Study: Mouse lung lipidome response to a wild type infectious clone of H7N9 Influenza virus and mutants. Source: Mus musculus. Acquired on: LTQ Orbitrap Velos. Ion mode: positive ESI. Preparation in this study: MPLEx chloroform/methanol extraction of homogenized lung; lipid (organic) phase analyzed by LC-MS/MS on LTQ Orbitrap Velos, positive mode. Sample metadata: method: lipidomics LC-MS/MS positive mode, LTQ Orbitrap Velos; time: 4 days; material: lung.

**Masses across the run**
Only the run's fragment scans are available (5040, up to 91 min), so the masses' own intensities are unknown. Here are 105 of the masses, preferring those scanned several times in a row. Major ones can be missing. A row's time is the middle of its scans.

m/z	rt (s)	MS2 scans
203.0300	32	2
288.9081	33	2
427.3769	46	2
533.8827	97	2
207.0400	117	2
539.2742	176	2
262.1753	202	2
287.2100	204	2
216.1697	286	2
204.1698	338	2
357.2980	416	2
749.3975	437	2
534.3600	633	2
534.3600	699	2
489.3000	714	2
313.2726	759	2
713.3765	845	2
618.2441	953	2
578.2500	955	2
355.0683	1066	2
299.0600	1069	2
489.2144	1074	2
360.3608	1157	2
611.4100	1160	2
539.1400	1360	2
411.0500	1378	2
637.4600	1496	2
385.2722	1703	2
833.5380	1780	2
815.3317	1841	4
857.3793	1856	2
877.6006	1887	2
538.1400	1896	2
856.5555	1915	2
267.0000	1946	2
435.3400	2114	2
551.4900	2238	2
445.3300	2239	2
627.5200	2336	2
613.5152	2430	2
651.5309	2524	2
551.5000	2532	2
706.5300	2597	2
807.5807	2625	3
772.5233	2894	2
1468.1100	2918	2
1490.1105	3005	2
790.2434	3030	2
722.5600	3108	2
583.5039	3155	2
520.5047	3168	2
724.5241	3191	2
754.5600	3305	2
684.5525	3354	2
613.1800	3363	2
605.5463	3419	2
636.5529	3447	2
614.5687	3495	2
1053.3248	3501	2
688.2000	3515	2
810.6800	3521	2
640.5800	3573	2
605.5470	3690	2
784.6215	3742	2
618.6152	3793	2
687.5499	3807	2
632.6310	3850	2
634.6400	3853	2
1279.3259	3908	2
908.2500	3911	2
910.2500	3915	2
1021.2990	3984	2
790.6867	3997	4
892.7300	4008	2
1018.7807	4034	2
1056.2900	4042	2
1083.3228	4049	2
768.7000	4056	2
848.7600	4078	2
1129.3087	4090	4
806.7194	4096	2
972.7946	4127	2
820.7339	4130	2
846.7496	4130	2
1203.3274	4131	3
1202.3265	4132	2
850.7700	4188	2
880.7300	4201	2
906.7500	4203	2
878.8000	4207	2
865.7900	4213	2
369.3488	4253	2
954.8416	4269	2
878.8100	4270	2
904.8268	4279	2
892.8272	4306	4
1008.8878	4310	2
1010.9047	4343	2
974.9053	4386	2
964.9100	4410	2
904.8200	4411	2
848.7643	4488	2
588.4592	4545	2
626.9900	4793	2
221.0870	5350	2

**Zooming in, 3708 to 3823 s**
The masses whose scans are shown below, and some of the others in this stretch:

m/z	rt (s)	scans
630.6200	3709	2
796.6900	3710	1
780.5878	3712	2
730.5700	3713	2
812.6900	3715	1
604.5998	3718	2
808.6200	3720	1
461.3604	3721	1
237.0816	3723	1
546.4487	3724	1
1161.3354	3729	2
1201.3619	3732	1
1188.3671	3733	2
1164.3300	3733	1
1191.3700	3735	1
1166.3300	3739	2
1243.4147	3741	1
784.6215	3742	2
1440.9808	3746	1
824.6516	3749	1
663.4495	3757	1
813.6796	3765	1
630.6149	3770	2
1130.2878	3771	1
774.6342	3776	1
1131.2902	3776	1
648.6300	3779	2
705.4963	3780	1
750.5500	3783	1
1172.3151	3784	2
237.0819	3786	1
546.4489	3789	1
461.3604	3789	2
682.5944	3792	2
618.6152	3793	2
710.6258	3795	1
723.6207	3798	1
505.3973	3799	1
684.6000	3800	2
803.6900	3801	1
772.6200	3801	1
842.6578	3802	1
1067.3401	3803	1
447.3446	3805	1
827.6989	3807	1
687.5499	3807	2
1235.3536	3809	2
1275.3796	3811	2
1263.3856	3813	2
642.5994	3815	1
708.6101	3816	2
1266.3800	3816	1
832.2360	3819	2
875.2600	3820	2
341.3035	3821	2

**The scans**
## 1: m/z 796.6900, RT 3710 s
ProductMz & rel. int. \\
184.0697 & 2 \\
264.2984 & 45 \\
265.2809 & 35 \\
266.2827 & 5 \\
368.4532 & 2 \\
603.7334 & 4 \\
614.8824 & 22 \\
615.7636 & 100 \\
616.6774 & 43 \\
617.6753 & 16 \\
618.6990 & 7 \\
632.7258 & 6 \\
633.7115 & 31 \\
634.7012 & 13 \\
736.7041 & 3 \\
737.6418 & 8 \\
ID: Ion formula probably C48H92NO7+. What was isolated is the M+2 isotope of that ion.

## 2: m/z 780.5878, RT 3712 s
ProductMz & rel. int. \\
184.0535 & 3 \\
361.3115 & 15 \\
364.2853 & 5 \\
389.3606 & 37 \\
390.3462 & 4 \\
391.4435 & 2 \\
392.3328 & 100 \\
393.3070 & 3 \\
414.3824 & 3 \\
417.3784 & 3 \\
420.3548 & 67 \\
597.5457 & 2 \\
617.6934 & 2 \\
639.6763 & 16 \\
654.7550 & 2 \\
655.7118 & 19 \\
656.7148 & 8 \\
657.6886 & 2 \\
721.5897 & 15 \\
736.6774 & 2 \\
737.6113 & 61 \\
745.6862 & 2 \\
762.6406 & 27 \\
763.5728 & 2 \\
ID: Composition C45H83NO7P+; not identified further. This scan alone may not settle the call.

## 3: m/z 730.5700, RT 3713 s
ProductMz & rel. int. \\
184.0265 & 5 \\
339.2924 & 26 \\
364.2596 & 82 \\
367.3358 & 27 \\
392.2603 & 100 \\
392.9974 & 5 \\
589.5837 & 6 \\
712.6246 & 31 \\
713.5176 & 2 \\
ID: Ion formula probably C41H81NO7P+. Confidence 0.77. Likely class: Glycerophospholipids.
Assigned peaks:
- 339.2924 C24H37N+•
- 364.2596 C18H39NO4P+
- 367.3358 C27H43+

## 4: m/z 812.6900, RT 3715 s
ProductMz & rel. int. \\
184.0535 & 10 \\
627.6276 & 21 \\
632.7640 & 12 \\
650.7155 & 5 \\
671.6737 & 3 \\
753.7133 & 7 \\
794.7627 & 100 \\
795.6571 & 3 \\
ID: Ion formula probably C48H94NO8+. This scan alone may not settle the call. Much of the strong signal is not assigned to this ion.

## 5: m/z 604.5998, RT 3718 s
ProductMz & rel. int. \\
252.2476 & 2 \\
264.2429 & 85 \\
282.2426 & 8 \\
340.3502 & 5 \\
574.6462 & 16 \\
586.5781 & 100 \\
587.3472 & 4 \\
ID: Composition C40H78NO2+; not identified further. This scan alone may not settle the call. Much of the strong signal is not assigned to this ion.

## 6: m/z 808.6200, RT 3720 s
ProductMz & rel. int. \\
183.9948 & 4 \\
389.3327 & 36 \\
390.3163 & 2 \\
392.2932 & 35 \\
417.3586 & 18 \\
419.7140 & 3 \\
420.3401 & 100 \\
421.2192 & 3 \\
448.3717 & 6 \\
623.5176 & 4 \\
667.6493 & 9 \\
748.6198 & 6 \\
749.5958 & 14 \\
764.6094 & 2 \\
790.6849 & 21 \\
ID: Ion formula probably C47H87NO7P+. This scan alone may not settle the call.

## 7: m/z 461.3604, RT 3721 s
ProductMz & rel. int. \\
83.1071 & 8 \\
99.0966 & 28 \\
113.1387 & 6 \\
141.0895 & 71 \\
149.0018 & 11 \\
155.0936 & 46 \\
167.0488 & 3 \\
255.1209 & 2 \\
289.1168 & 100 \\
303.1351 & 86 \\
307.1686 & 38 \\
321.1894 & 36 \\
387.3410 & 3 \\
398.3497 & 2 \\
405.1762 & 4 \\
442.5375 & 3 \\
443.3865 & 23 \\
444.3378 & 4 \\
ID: Composition C29H49O4+; not identified further. This scan alone may not settle the call. Much of the strong signal is not assigned to this ion.

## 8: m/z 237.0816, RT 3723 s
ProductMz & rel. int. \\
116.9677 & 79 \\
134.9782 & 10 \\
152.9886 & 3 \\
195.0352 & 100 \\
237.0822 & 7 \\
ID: Likely inorganic or metal-containing ion. Confidence 0.93.

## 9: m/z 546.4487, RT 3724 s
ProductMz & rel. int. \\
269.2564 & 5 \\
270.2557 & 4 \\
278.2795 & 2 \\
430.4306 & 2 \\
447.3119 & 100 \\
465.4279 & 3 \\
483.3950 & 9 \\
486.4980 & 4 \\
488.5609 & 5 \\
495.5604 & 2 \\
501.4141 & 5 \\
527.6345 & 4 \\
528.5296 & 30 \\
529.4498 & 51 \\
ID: Composition C34H60NO4+; not identified further. This scan alone may not settle the call.

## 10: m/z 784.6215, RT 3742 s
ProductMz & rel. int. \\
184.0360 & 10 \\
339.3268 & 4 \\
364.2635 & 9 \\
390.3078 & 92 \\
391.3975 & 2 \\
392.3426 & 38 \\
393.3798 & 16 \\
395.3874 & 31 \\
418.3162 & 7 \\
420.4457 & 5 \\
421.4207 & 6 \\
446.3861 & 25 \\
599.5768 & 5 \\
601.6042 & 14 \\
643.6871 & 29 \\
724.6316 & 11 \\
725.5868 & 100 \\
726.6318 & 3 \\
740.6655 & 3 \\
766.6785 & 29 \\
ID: Ion formula probably C45H87NO7P+. This scan alone may not settle the call.

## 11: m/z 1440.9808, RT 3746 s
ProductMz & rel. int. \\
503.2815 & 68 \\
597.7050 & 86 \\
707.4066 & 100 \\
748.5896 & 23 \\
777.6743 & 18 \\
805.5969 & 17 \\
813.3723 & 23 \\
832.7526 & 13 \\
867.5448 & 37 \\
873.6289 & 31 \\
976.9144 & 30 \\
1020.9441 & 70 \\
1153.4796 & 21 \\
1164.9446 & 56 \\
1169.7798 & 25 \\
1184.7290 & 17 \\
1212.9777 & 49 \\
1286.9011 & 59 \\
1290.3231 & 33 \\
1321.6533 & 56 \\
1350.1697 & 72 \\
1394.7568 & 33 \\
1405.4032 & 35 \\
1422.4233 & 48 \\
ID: Ion formula probably C79H144NO17P2+. This scan alone may not settle the call.

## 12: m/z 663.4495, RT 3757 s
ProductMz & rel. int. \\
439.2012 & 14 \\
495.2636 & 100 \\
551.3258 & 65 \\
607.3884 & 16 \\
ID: [M+H]+ of C42H63O4P, probably Tris(2,4-di-tert-butylphenyl)phosphate, CC(C)(C)c1ccc(OP(=O)(Oc2ccc(C(C)(C)C)cc2C(C)(C)C)Oc2ccc(C(C)(C)C)cc2C(C)(C)C)c(C(C)(C)C)c1. Confidence 0.80. Likely class: Organic phosphoric acids and derivatives.
Assigned peaks:
- 439.2012 C26H32O4P+
- 495.2636 C30H40O4P+
- 551.3258 C34H48O4P+
- 607.3884 C38H56O4P+
Structure candidates for C42H63O4P [M+H]+, most likely first:
- 0.80 Tris(2,4-di-tert-butylphenyl)phosphate, CC(C)(C)c1ccc(OP(=O)(Oc2ccc(C(C)(C)C)cc2C(C)(C)C)Oc2ccc(C(C)(C)C)cc2C(C)(C)C)c(C(C)(C)C)c1
- 0.04 tris(3,5-ditert-butylphenyl) phosphate, CC(C)(C)c1cc(OP(=O)(Oc2cc(C(C)(C)C)cc(C(C)(C)C)c2)Oc2cc(C(C)(C)C)cc(C(C)(C)C)c2)cc(C(C)(C)C)c1
- 0.16 not listed

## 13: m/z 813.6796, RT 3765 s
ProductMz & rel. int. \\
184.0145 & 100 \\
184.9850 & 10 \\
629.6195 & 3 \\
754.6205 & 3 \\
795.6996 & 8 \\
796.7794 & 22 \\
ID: Likely the lipid SM 42:2;O2 (C47H93N2O6P, [M+H]+). Another ion of the same compound would help confirm this. Confidence 0.78.
Assigned peaks:
- 184.0145 C7H7NO3P+

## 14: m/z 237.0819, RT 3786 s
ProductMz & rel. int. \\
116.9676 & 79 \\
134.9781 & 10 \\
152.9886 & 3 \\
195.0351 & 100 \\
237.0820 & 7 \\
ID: Likely inorganic or metal-containing ion. Confidence 0.93.

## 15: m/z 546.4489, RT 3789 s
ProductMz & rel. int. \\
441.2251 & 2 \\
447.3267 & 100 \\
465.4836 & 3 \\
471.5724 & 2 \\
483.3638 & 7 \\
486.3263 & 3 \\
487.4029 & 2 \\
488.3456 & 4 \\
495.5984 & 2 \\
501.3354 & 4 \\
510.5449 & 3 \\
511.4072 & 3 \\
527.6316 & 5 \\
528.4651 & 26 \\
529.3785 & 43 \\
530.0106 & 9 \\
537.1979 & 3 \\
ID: Ion formula probably C34H60NO4+. This scan alone may not settle the call. Much of the strong signal is not assigned to this ion.

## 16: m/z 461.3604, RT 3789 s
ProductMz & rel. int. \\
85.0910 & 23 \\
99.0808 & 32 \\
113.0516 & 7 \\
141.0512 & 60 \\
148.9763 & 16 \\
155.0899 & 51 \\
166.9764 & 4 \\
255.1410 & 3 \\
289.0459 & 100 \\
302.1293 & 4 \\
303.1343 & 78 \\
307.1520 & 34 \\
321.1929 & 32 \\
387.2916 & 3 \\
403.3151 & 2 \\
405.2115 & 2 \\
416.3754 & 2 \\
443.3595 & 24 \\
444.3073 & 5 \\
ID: Composition C29H49O4+; not identified further. This scan alone may not settle the call. Much of the strong signal is not assigned to this ion.

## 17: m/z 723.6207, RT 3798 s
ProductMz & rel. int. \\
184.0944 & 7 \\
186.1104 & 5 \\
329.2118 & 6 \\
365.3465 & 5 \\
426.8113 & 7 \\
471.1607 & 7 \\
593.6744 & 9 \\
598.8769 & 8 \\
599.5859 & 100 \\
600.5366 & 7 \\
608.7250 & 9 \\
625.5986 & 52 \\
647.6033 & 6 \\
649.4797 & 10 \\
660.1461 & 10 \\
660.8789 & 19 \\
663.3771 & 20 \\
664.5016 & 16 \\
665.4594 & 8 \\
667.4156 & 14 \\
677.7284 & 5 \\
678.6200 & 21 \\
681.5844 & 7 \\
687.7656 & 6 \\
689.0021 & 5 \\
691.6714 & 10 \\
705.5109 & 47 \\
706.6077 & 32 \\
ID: Ion formula probably C43H83N2O6+. Another ion of the same compound would help confirm this.

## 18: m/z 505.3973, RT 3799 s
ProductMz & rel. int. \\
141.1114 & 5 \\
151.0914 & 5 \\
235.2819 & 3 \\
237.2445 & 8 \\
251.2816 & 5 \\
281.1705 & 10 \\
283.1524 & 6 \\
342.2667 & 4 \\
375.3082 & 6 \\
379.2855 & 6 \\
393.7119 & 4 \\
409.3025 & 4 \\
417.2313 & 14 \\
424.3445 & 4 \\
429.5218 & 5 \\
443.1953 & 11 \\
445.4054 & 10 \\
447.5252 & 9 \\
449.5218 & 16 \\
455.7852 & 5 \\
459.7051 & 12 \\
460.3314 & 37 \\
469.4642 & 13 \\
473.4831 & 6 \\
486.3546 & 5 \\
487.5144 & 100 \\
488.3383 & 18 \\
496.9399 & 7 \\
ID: Likely siloxane background ion. This scan alone may not settle the call. Confidence 0.93.

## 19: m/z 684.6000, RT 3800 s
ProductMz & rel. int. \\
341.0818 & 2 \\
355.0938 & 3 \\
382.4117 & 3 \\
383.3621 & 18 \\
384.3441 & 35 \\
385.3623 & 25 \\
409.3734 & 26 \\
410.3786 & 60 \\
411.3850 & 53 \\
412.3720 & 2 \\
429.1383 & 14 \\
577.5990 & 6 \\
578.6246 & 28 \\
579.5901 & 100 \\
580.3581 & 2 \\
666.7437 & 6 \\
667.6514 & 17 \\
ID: Likely siloxane background ion. This scan alone may not settle the call. Confidence 0.93.

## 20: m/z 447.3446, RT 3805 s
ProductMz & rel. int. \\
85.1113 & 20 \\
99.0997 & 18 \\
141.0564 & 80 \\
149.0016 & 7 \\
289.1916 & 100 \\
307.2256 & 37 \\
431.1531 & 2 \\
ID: Ion formula probably C28H47O4+. Much of the strong signal is not assigned to this ion.

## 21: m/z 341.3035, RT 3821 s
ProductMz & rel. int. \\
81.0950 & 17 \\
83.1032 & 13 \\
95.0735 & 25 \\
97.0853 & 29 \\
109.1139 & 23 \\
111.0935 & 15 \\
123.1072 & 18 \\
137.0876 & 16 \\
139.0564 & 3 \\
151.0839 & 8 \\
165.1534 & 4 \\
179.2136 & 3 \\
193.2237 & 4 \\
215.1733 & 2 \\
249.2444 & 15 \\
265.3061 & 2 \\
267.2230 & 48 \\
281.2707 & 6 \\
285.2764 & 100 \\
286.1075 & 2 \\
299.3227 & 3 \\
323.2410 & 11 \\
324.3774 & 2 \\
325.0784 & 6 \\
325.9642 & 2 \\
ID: Ion formula probably C21H41O3+. Much of the strong signal is not assigned to this ion.

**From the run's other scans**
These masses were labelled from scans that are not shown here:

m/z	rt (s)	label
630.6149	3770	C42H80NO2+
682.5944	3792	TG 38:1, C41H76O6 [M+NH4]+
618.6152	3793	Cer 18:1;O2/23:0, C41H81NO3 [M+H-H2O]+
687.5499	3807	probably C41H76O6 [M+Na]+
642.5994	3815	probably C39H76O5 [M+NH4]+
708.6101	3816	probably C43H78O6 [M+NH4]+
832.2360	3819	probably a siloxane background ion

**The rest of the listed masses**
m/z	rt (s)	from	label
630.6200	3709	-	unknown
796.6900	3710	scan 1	perhaps an isotope peak of C48H92NO7+
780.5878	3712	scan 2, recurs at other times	probably C45H83NO7P+ (perhaps background, or a peak's tail)
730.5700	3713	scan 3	tentatively C41H81NO7P+
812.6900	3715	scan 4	tentatively C48H94NO8+ (the spectrum may be mixed)
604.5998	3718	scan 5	probably C40H78NO2+ (the spectrum may be mixed)
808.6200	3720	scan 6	tentatively C47H87NO7P+
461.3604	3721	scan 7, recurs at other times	probably C29H49O4+ (the spectrum may be mixed) (perhaps background, or a peak's tail)
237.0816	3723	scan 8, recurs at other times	probably an inorganic or metal-containing ion (perhaps background, or a peak's tail)
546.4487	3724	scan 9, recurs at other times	probably C34H60NO4+ (perhaps background, or a peak's tail)
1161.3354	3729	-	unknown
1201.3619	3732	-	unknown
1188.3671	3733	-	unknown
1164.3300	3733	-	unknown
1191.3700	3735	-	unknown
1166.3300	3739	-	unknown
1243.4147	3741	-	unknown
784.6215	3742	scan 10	tentatively C45H87NO7P+
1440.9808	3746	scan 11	tentatively C79H144NO17P2+
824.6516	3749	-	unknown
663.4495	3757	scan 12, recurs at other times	likely Tris(2,4-di-tert-butylphenyl)phosphate, C42H63O4P [M+H]+, usually a lab contaminant (perhaps background, or a peak's tail)
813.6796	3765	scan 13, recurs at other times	likely SM 42:2;O2, C47H93N2O6P [M+H]+ (perhaps background, or a peak's tail)
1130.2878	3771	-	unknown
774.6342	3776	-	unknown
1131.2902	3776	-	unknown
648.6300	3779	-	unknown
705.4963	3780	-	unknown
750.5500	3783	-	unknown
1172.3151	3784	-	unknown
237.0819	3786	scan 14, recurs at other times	probably an inorganic or metal-containing ion (perhaps background, or a peak's tail)
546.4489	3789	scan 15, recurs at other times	tentatively C34H60NO4+ (the spectrum may be mixed) (perhaps background, or a peak's tail)
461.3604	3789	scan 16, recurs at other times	probably C29H49O4+ (the spectrum may be mixed) (perhaps background, or a peak's tail)
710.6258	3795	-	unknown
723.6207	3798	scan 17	tentatively C43H83N2O6+
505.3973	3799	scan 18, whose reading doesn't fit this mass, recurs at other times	unknown (perhaps background, or a peak's tail)
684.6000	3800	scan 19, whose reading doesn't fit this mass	unknown
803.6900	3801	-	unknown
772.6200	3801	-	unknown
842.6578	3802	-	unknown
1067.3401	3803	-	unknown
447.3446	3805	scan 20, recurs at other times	tentatively C28H47O4+ (the spectrum may be mixed) (perhaps background, or a peak's tail)
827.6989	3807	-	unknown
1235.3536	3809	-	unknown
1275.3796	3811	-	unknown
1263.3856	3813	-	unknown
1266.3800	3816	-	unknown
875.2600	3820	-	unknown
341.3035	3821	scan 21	tentatively C21H41O3+ (the spectrum may be mixed)